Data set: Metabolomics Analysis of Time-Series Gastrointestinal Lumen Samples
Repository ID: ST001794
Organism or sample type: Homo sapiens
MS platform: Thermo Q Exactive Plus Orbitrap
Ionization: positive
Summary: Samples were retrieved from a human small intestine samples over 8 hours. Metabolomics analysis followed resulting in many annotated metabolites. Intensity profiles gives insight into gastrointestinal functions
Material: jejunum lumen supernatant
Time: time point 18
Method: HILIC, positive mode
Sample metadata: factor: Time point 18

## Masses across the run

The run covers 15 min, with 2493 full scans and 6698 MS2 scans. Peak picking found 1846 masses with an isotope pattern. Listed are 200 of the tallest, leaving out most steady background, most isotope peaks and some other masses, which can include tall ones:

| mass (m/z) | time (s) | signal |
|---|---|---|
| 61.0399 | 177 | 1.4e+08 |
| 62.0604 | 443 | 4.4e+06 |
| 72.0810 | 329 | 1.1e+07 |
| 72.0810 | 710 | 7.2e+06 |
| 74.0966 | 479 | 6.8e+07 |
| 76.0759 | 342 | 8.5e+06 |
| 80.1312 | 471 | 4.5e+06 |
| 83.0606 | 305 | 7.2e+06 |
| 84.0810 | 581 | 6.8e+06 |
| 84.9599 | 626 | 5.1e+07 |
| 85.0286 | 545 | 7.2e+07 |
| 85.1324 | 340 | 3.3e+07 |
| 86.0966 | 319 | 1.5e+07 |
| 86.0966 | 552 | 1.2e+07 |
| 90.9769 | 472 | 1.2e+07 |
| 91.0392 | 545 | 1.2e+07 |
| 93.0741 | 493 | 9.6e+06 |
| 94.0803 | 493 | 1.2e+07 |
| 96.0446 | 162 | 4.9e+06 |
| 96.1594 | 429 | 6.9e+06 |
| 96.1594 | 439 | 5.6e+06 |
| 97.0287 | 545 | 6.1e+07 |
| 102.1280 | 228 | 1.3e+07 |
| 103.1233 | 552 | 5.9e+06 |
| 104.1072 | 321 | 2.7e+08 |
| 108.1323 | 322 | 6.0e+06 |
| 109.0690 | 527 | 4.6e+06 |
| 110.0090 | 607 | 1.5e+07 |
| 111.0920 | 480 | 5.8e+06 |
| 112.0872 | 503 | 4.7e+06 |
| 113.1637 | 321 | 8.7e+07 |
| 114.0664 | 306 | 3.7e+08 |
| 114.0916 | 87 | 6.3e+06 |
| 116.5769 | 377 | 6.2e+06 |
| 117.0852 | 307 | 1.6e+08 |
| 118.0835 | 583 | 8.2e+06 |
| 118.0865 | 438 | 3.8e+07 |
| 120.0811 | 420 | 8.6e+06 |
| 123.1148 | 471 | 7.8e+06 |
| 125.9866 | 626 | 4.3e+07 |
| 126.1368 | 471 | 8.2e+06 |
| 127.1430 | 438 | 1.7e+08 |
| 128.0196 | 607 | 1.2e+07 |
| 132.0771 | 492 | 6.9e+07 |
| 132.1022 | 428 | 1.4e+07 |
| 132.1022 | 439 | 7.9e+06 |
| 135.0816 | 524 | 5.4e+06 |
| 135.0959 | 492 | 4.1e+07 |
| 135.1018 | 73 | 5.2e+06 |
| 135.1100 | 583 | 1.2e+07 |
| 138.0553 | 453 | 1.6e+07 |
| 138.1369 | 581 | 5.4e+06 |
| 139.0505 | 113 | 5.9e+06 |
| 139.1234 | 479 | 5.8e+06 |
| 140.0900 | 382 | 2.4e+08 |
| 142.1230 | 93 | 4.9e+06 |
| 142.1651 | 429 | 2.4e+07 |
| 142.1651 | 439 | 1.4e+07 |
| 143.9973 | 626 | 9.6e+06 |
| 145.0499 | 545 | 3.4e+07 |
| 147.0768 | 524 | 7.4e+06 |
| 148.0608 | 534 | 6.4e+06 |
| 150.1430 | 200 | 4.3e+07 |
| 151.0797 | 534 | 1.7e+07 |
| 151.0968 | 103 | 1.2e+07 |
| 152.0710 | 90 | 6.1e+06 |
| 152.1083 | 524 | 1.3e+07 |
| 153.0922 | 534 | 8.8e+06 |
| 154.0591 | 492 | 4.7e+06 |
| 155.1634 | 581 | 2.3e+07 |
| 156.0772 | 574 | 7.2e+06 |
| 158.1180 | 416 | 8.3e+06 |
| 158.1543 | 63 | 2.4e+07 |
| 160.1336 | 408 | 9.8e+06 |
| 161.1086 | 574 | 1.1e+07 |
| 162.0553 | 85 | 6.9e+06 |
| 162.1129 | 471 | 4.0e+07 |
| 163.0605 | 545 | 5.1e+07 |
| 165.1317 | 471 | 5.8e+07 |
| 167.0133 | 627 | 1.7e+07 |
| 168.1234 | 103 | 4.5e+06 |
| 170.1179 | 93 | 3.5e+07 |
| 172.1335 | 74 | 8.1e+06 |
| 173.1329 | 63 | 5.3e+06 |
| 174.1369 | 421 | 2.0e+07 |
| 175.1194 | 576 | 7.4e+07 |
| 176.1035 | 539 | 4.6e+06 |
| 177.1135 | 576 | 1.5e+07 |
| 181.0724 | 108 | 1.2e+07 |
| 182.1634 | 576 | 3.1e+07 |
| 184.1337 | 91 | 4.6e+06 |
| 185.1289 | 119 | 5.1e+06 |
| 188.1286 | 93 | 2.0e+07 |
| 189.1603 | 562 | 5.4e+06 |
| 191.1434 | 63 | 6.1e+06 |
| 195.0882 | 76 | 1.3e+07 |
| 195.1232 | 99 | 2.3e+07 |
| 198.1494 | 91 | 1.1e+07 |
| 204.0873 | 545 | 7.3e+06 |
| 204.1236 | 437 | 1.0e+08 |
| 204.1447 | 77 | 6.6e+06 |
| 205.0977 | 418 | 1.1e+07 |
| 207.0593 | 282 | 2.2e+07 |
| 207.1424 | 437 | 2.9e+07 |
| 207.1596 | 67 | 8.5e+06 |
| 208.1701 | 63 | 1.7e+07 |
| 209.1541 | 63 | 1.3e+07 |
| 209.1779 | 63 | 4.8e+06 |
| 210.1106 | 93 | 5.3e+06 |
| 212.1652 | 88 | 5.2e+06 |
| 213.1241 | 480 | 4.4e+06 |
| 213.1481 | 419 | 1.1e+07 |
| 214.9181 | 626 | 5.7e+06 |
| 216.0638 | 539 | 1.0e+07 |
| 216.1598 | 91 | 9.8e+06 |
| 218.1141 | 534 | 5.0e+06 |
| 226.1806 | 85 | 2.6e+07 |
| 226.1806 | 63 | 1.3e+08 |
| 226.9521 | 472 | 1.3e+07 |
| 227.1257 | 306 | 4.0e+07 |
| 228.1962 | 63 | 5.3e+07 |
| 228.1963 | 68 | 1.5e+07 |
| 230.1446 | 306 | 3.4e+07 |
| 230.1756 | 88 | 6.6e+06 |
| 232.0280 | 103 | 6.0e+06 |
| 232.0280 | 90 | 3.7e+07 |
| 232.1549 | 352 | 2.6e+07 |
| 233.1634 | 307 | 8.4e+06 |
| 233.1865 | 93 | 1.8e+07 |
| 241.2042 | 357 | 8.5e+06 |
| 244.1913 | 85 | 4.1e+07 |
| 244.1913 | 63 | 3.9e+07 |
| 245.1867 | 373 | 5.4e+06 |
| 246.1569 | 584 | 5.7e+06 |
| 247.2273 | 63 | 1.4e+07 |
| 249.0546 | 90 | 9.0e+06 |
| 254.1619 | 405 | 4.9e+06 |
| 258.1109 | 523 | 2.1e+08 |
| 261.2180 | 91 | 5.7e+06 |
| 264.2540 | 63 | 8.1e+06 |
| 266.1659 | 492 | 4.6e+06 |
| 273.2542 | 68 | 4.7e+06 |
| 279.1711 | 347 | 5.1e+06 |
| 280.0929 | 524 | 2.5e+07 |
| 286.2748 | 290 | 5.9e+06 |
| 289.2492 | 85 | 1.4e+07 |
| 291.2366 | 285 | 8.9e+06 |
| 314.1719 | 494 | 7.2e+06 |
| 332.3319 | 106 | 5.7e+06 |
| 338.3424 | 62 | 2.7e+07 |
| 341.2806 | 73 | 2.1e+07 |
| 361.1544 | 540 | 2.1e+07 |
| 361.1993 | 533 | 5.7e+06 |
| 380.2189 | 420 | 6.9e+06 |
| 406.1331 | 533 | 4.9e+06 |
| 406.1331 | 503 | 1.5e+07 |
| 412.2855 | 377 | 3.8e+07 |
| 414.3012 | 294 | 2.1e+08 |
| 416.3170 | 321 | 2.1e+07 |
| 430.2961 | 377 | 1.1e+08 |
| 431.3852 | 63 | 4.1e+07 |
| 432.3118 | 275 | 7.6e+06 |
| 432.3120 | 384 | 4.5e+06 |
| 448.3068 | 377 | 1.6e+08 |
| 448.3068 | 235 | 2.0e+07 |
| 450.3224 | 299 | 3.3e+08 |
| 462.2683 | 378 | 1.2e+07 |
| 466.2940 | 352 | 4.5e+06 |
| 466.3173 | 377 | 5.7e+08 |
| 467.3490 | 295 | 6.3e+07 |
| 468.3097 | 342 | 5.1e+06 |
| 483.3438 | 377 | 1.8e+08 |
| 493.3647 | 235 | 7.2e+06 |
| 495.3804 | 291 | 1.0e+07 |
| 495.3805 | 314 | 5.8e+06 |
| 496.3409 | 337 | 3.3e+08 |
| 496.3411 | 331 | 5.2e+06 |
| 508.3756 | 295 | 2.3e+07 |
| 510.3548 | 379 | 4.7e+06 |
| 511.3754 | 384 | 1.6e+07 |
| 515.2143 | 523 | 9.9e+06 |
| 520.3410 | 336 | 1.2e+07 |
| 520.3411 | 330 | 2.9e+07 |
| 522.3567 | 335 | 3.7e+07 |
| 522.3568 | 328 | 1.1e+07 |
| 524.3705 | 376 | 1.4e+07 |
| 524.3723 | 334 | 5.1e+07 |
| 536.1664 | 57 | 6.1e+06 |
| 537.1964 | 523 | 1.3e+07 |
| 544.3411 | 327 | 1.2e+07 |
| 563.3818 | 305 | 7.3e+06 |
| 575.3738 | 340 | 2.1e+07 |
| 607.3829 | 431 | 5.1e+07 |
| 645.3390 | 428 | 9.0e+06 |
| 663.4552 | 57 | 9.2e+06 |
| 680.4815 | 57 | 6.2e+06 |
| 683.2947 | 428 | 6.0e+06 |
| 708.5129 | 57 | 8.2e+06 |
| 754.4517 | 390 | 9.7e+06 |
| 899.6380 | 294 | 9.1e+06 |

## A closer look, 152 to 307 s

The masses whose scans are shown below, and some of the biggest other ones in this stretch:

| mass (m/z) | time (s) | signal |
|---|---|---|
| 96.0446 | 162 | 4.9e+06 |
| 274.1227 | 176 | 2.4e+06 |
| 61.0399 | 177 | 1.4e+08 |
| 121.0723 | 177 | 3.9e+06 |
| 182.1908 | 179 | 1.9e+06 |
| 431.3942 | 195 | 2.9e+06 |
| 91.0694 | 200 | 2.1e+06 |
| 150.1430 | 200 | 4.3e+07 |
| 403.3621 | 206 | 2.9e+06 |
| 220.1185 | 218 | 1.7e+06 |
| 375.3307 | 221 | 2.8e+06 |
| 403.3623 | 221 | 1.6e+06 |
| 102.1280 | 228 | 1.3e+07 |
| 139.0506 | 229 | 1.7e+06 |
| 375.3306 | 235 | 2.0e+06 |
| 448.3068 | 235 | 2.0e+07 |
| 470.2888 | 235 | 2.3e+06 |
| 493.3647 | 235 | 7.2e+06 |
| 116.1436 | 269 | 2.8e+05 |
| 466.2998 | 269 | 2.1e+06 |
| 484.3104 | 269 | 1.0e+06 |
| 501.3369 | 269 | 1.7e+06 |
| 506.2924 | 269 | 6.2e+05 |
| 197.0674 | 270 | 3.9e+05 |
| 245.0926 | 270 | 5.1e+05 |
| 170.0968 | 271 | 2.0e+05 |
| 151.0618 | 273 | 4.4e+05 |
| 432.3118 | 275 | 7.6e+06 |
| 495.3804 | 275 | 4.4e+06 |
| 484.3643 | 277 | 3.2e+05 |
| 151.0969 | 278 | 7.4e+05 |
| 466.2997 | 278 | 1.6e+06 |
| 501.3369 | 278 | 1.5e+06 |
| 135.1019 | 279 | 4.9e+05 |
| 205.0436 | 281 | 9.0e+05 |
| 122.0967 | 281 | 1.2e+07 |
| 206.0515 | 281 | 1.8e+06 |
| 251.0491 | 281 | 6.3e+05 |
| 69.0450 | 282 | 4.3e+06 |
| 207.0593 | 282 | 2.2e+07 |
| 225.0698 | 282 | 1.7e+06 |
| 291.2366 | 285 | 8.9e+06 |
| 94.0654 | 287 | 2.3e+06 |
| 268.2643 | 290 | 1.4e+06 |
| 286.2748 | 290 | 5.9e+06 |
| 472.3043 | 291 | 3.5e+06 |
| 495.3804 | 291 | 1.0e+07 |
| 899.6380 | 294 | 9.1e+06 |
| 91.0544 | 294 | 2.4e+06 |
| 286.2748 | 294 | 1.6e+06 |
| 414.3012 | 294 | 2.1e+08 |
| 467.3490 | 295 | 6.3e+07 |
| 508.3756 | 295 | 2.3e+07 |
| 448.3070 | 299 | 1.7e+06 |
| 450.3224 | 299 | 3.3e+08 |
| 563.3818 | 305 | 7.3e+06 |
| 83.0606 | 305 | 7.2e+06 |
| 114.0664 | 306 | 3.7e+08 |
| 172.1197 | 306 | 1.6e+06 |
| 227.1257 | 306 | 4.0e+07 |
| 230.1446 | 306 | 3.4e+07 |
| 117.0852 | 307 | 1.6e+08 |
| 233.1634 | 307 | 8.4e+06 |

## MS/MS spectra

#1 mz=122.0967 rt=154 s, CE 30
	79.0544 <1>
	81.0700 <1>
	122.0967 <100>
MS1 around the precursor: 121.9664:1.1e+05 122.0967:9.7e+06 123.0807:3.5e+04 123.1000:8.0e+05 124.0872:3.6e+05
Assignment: The ion is C8H12N+. A better scan would help confirm this. Confidence 0.98.
Peaks: 79.0544: C6H7+ loss of C2H5N; 81.0700: C6H9+ loss of C2H3N; 122.0967: precursor

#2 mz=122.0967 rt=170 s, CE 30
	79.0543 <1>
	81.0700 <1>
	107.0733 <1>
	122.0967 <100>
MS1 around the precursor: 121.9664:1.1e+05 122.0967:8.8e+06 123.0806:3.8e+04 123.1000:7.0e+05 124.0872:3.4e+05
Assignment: The ion is C8H12N+. Confidence 1.00.
Peaks: 79.0543: C6H7+ loss of C2H5N; 81.0700: C6H9+ loss of C2H3N; 107.0733: C7H9N+•; 122.0967: precursor

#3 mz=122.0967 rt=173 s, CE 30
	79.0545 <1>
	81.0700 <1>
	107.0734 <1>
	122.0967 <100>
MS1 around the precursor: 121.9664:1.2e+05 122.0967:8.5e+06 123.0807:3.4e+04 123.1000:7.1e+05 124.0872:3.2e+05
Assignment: The ion is C8H12N+. Confidence 1.00.
Peaks: 79.0545: C6H7+ loss of C2H5N; 81.0700: C6H9+ loss of C2H3N; 107.0734: C7H9N+•; 122.0967: precursor

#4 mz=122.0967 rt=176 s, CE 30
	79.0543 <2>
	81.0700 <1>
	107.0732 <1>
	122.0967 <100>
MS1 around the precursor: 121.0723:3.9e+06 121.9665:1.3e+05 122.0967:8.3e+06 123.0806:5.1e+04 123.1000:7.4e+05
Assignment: The ion is C8H12N+. Confidence 1.00.
Peaks: 79.0543: C6H7+ loss of C2H5N; 81.0700: C6H9+ loss of C2H3N; 107.0732: C7H9N+•; 122.0967: precursor

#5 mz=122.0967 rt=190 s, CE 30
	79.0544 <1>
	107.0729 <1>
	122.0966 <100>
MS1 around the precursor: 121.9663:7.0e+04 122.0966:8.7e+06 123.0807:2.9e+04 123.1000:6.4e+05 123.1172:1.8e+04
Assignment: C8H12N+; most likely C8H11N as [M+H]+. No structure assigned. A better scan would help confirm this. Confidence 0.85.
Peaks: 79.0544: C6H7+ loss of C2H5N; 107.0729: C7H9N+•; 122.0966: precursor
Candidates for C8H11N [M+H]+, with the chance of each: 2,4,6-Trimethylpyridine, Cc1cc(C)nc(C)c1: 0.37; 2,6-Xylidine, Cc1cccc(C)c1N: 0.06; something else: 0.57

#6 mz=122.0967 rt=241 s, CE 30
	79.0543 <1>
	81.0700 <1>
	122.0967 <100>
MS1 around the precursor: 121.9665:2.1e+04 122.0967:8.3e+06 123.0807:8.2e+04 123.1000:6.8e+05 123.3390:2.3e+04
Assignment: The ion is C8H12N+. A better scan would help confirm this. Confidence 0.98.
Peaks: 79.0543: C6H7+ loss of C2H5N; 81.0700: C6H9+ loss of C2H3N; 122.0967: precursor

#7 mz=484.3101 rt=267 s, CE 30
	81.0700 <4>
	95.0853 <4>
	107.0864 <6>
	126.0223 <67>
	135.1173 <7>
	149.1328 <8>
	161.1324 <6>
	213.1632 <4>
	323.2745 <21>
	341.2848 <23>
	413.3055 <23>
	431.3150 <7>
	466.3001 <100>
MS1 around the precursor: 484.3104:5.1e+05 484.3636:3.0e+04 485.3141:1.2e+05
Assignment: [M+H]+, C26H45NO5S, CC(CCC(O)=NCCS(=O)(=O)O)C1CCC2C3CCC4CC(O)CCC4(C)C3CCC12C, Taurolithocholic acid [level 2]. Belongs to Lipids and lipid-like molecules / Steroids and steroid derivatives.
Peaks: 81.0700: C6H9+; 95.0853: C7H11+; 107.0864: C8H11+; 126.0223: C2H8NO3S+; 135.1173: C10H15+; 149.1328: C11H17+; 161.1324: C12H17+; 323.2745: C24H35+; 341.2848: C24H37O+; 466.3001: C26H44NO4S+ loss of H2O

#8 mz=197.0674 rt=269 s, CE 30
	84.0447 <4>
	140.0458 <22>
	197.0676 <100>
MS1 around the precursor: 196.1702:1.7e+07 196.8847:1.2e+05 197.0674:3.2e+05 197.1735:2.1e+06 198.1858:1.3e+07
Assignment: C7H9N4O3+; most likely C7H8N4O3 as [M+H]+. No structure assigned. A better scan would help confirm this. Confidence 0.90. The spectrum may be mixed.
Peaks: 84.0447: C4H6NO+ loss of C3H3N3O2; 140.0458: C5H6N3O2+ loss of C2H3NO; 197.0676: precursor
Candidates for C7H8N4O3 [M+H]+, with the chance of each: 1,7-dimethyluric acid, Cn1c(=O)[nH]c2[nH]c(=O)n(C)c2c1=O: 0.14; something else: 0.86

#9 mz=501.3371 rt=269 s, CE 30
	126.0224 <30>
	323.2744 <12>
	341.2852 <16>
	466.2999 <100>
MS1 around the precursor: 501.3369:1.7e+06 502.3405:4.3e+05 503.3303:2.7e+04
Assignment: Appears at about the same time as scan 7, and together they fit one molecule, C26H45NO5S, as [M+H]+ there and [M+NH4]+ here. Tentatively Taurolithocholic acid, CC(CCC(=O)NCCS(=O)(=O)O)C1CCC2C3CCC4CC(O)CCC4(C)C3CCC12C (C26H45NO5S, [M+NH4]+). Confidence 0.59. Class: Steroids and steroid derivatives.
Peaks: 126.0224: C2H8NO3S+; 323.2744: C24H35+; 341.2852: C24H37O+; 466.2999: C26H44NO4S+ loss of H2O + NH3
Candidates for C26H45NO5S [M+NH4]+, with the chance of each: Taurolithocholic acid, CC(CCC(=O)NCCS(=O)(=O)O)C1CCC2C3CCC4CC(O)CCC4(C)C3CCC12C: 0.59; something else: 0.41

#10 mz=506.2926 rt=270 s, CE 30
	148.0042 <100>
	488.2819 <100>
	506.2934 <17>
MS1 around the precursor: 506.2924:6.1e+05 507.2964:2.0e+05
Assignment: Comes out with scan 7, and the two masses fit one molecule, C26H45NO5S, as [M+H]+ there and [M+Na]+ here. [M+Na]+ of C26H45NO5S; probably Taurolithocholic acid, CC(CCC(=O)NCCS(=O)(=O)O)C1CCC2C3CCC4CC(O)CCC4(C)C3CCC12C or a near isomer. Confidence 0.82. Class: Steroids and steroid derivatives.
Peaks: 488.2819: C26H43NNaO4S+ loss of H2O; 506.2934: precursor
Candidates for C26H45NO5S [M+Na]+, with the chance of each: Taurolithocholic acid, CC(CCC(=O)NCCS(=O)(=O)O)C1CCC2C3CCC4CC(O)CCC4(C)C3CCC12C: 0.14; CC(CCC(=O)NCCS(=O)(=O)O)C1CCC2C3C(O)CC4CCCCC4(C)C3CCC12C: 0.07; something else: 0.79

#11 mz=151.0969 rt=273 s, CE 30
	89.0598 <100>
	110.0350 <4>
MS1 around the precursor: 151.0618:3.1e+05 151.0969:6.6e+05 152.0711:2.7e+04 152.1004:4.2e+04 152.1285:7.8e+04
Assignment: C6H15O4+; most likely C6H14O4 as [M+H]+. No structure assigned. Confidence 0.77.
Peaks: 89.0598: C4H9O2+ loss of C2H6O2
Candidates for C6H14O4 [M+H]+, with the chance of each: Triethylene glycol, OCCOCCOCCO: 0.39; something else: 0.61

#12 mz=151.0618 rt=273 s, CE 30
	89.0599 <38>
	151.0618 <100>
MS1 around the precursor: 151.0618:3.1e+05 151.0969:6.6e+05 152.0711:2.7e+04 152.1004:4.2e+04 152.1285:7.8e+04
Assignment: Best ion formula, uncertain: C6H7N4O+. A better scan would help confirm this. The spectrum may be mixed.

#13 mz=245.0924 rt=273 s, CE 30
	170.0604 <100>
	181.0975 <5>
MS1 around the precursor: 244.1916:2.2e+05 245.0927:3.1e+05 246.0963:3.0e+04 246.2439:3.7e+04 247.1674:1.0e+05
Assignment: The ion is C13H13N2O3+. A better scan would help confirm this. Confidence 0.92.
Peaks: 170.0604: C11H8NO+ loss of C2H5NO2
Candidates for C13H12N2O3 [M+H]+, with the chance of each: Indolyl-3-acryloylglycine, O=C(O)CNC(=O)C=Cc1c[nH]c2ccccc12: 0.31; something else: 0.69

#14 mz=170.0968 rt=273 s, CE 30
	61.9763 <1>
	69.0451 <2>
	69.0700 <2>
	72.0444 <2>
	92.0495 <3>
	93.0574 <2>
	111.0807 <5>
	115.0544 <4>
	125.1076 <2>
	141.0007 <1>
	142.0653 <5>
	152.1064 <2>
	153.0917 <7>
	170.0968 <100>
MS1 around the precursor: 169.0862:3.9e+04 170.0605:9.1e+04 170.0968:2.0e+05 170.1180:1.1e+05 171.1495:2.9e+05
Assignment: The ion is C12H12N+. The spectrum may be mixed.

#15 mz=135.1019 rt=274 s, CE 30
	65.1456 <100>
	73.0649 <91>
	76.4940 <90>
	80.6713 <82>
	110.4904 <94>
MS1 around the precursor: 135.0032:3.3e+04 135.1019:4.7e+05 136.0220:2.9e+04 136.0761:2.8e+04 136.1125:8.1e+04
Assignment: The ion is C6H15O3+. A better scan would help confirm this. Some main peaks are unassigned, so the spectrum may be mixed.

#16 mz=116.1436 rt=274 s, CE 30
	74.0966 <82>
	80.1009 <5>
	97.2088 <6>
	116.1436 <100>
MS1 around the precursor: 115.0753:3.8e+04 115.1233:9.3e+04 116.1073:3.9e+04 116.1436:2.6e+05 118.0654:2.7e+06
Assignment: C7H18N+; most likely C7H17N as [M+H]+. No structure assigned. Confidence 0.85. Class: Organonitrogen compounds. A better scan would help confirm this.
Peaks: 74.0966: C4H12N+ loss of C3H6; 116.1436: precursor
Candidates for C7H17N [M+H]+, with the chance of each: CCCN(CC)CC: 0.34; N-methyl-N-propylpropan-1-amine, CCCN(C)CCC: 0.16; N-methyl-N-propan-2-ylpropan-1-amine, CCCN(C)C(C)C: 0.07; something else: 0.43

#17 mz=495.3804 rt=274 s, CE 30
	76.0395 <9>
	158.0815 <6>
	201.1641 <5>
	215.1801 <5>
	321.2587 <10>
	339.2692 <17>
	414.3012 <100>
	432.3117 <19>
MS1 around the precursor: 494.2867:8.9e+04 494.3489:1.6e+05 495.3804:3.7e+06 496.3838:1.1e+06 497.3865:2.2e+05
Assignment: C28H51N2O5+; most likely C28H47NO5 as [M+NH4]+. No structure assigned. Confidence 0.74. Class: Steroids and steroid derivatives.
Peaks: 76.0395: C2H6NO2+; 158.0815: C7H12NO3+; 201.1641: C15H21+; 215.1801: C16H23+; 414.3012: C26H40NO3+; 432.3117: C26H42NO4+
Candidates for C28H47NO5 [M+NH4]+, with the chance of each: CCOC(=O)CNC(=O)CCC(C)C1CCC2C3CCC4CC(O)CCC4(C)C3CC(O)C12C: 0.06; CCOC(=O)CNC(=O)CCC(C)C1CCC2C3C(O)CC4CC(O)CCC4(C)C3CCC12C: 0.06; CCOC1CCC2(C)C(C1)CC(O)C1C2CCC2(C)C(C(C)CCC(=O)NCC(=O)O)CCC12 (in silico): 0.03; something else: 0.85

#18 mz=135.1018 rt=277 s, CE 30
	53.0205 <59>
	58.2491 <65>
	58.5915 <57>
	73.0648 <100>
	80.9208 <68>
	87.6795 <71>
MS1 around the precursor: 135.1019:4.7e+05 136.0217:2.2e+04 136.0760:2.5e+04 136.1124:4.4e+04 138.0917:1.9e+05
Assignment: C6H15O3+; most likely C6H14O3 as [M+H]+. No structure assigned. Some main peaks are unassigned, so the spectrum may be mixed.

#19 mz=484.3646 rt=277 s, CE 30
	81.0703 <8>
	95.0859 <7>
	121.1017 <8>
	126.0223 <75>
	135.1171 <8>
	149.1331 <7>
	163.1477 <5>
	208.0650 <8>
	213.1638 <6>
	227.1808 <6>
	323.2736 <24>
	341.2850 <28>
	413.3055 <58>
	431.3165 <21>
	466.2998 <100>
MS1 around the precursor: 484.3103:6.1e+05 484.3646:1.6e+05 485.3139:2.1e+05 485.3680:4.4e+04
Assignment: Best ion formula, uncertain: C27H50NO6+. Some main peaks are unassigned, so the spectrum may be mixed. The spectrum may be mixed.

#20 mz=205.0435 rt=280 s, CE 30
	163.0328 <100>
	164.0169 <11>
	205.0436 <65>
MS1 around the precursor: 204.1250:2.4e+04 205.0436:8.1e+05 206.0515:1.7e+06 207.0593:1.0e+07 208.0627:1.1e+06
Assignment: C10H9N2OS+; most likely C10H8N2OS as [M+H]+. No structure assigned. Confidence 0.82.
Peaks: 163.0328: C8H7N2S+ loss of C2H2O; 164.0169: C8H6NOS+ loss of C2H3N; 205.0436: precursor

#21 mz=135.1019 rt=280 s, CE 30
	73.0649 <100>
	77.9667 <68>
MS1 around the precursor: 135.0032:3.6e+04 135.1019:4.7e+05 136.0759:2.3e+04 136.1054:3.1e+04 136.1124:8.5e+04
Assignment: C6H15O3+; most likely C6H14O3 as [M+H]+. No structure assigned. Confidence 0.78. Class: Organooxygen compounds. A better scan would help confirm this.
Peaks: 73.0649: C4H9O+ loss of C2H6O2
Candidates for C6H14O3 [M+H]+, with the chance of each: 2-(2-Ethoxyethoxy)ethanol, CCOCCOCCO: 0.37; something else: 0.63

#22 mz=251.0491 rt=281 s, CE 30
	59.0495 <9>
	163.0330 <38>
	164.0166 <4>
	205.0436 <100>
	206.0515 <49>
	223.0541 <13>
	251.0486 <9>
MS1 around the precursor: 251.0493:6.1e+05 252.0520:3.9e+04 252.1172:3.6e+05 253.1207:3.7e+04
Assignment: C11H11N2O3S+; most likely C11H10N2O3S as [M+H]+. No structure assigned. Confidence 0.86.
Peaks: 59.0495: C3H7O+ loss of C8H4N2O2S; 163.0330: C8H7N2S+ loss of C3H4O3; 164.0166: C8H6NOS+ loss of C3H5NO2; 205.0436: C10H9N2OS+ loss of CH2O2; 206.0515: C10H10N2OS+•; 223.0541: C10H11N2O2S+ loss of CO; 251.0486: precursor

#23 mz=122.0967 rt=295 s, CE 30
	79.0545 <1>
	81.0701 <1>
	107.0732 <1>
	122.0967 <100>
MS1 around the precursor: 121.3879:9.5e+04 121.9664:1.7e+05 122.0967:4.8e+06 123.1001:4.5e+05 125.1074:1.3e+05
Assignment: The ion is C8H12N+. Confidence 1.00.
Peaks: 79.0545: C6H7+ loss of C2H5N; 81.0701: C6H9+ loss of C2H3N; 107.0732: C7H9N+•; 122.0967: precursor

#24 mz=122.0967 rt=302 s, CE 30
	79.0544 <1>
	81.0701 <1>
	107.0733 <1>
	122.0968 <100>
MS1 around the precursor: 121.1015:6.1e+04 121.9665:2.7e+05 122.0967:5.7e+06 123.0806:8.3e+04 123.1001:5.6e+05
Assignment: The ion is C8H12N+. Confidence 1.00.
Peaks: 79.0544: C6H7+ loss of C2H5N; 81.0701: C6H9+ loss of C2H3N; 107.0733: C7H9N+•; 122.0968: precursor

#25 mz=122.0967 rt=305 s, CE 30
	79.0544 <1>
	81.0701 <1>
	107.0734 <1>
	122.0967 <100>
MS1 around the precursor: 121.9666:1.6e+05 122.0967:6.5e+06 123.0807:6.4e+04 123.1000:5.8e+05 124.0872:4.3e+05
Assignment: The ion is C8H12N+. Confidence 1.00.
Peaks: 79.0544: C6H7+ loss of C2H5N; 81.0701: C6H9+ loss of C2H3N; 107.0734: C7H9N+•; 122.0967: precursor

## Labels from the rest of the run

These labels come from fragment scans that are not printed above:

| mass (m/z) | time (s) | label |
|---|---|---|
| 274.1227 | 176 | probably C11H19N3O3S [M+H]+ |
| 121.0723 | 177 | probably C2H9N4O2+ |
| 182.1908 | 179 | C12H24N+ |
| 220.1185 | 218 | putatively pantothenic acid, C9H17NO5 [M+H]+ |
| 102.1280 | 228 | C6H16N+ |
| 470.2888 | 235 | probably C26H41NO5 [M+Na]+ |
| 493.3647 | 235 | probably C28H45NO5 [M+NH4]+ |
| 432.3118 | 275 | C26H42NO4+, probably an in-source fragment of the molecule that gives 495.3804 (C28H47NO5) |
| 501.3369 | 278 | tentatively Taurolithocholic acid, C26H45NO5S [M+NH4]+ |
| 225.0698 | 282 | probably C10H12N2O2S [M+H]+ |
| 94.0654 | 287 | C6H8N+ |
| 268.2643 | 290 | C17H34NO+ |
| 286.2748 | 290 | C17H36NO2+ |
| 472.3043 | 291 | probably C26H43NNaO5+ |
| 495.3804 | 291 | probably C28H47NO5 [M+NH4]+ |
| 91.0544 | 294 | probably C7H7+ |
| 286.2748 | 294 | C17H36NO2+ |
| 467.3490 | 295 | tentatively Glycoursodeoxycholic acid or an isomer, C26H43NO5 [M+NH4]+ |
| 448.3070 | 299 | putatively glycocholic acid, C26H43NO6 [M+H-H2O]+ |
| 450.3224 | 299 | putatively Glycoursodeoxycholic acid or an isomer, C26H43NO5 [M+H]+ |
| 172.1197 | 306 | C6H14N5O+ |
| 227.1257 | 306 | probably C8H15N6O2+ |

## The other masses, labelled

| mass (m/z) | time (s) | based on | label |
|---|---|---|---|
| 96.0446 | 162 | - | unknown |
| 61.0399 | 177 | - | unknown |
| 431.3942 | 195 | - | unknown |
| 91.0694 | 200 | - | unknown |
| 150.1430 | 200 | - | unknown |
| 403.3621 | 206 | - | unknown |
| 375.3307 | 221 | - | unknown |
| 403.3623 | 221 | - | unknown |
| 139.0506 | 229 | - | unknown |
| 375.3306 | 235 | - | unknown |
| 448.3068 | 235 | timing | probably [M+H]+ of the molecule that gives 470.2888 (C26H41NO5) |
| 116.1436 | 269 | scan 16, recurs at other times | probably C7H17N [M+H]+ (perhaps background, or a peak's tail) |
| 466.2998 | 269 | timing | probably [M+H-H2O]+ of the molecule that gives 484.3104 (putatively Taurolithocholic acid) |
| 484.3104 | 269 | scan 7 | putatively Taurolithocholic acid, C26H45NO5S [M+H]+ |
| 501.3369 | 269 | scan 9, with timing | probably [M+NH4]+ of the molecule that gives 484.3104 (putatively Taurolithocholic acid) |
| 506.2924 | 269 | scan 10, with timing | probably [M+Na]+ of the molecule that gives 484.3104 (putatively Taurolithocholic acid) |
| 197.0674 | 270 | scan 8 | probably C7H8N4O3 [M+H]+ (the spectrum may be mixed) |
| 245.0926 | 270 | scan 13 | probably C13H13N2O3+ |
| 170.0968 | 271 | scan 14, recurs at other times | probably C12H12N+ (the spectrum may be mixed) (perhaps background, or a peak's tail) |
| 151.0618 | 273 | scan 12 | tentatively C6H7N4O+ (the spectrum may be mixed) |
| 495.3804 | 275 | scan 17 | probably C28H47NO5 [M+NH4]+ |
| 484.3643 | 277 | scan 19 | tentatively C27H50NO6+ (the spectrum may be mixed) |
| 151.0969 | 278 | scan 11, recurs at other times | probably C6H14O4 [M+H]+ (perhaps background, or a peak's tail) |
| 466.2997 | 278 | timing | probably [M+H-H2O]+ of the molecule that gives 501.3369 (tentatively Taurolithocholic acid) |
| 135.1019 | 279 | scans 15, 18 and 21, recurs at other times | probably C6H14O3 [M+H]+ (the spectrum may be mixed) (perhaps background, or a peak's tail) |
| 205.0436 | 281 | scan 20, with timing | C10H9N2OS+, probably an in-source fragment of the molecule that gives 251.0491 (C11H10N2O3S) |
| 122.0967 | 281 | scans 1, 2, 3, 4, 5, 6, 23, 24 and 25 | probably C8H11N [M+H]+ |
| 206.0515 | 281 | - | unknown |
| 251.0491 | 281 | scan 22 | probably C11H10N2O3S [M+H]+ |
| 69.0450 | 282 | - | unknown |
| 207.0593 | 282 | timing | probably [M+H-H2O]+ of the molecule that gives 225.0698 (C10H12N2O2S) |
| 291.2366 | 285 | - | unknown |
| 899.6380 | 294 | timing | probably [2M+H]+ of the molecule that gives 467.3490 (tentatively Glycoursodeoxycholic acid or an isomer) |
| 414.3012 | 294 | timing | probably [M+H-2H2O]+ of the molecule that gives 467.3490 (tentatively Glycoursodeoxycholic acid or an isomer) |
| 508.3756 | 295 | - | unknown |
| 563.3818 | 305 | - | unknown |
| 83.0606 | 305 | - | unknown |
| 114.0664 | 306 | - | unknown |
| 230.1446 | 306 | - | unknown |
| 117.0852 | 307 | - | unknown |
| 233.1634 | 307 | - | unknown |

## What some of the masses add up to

- At 235 s, 2 masses probably come from one molecule, C26H41NO5: 470.2888 [M+Na]+ and 448.3068 [M+H]+.
- At 269 s, 4 masses probably come from one molecule, putatively Taurolithocholic acid (C26H45NO5S): 484.3104 [M+H]+, 506.2924 [M+Na]+, 501.3369 [M+NH4]+ and 466.2998 [M+H-H2O]+.
- At 275 s, 2 masses probably come from one molecule, C28H47NO5: 495.3804 [M+NH4]+ and 432.3118 fragment.
- At 278 s, 2 masses probably come from one molecule, tentatively Taurolithocholic acid (C26H45NO5S): 501.3369 [M+NH4]+ and 466.2997 [M+H-H2O]+.
- At 281 s, 2 masses probably come from one molecule, C11H10N2O3S: 251.0491 [M+H]+ and 205.0436 fragment.
- At 282 s, 2 masses probably come from one molecule, C10H12N2O2S: 225.0698 [M+H]+ and 207.0593 [M+H-H2O]+.
- At 295 s, 3 masses probably come from one molecule, tentatively Glycoursodeoxycholic acid or an isomer (C26H43NO5): 467.3490 [M+NH4]+, 414.3012 [M+H-2H2O]+ and 899.6380 [2M+H]+.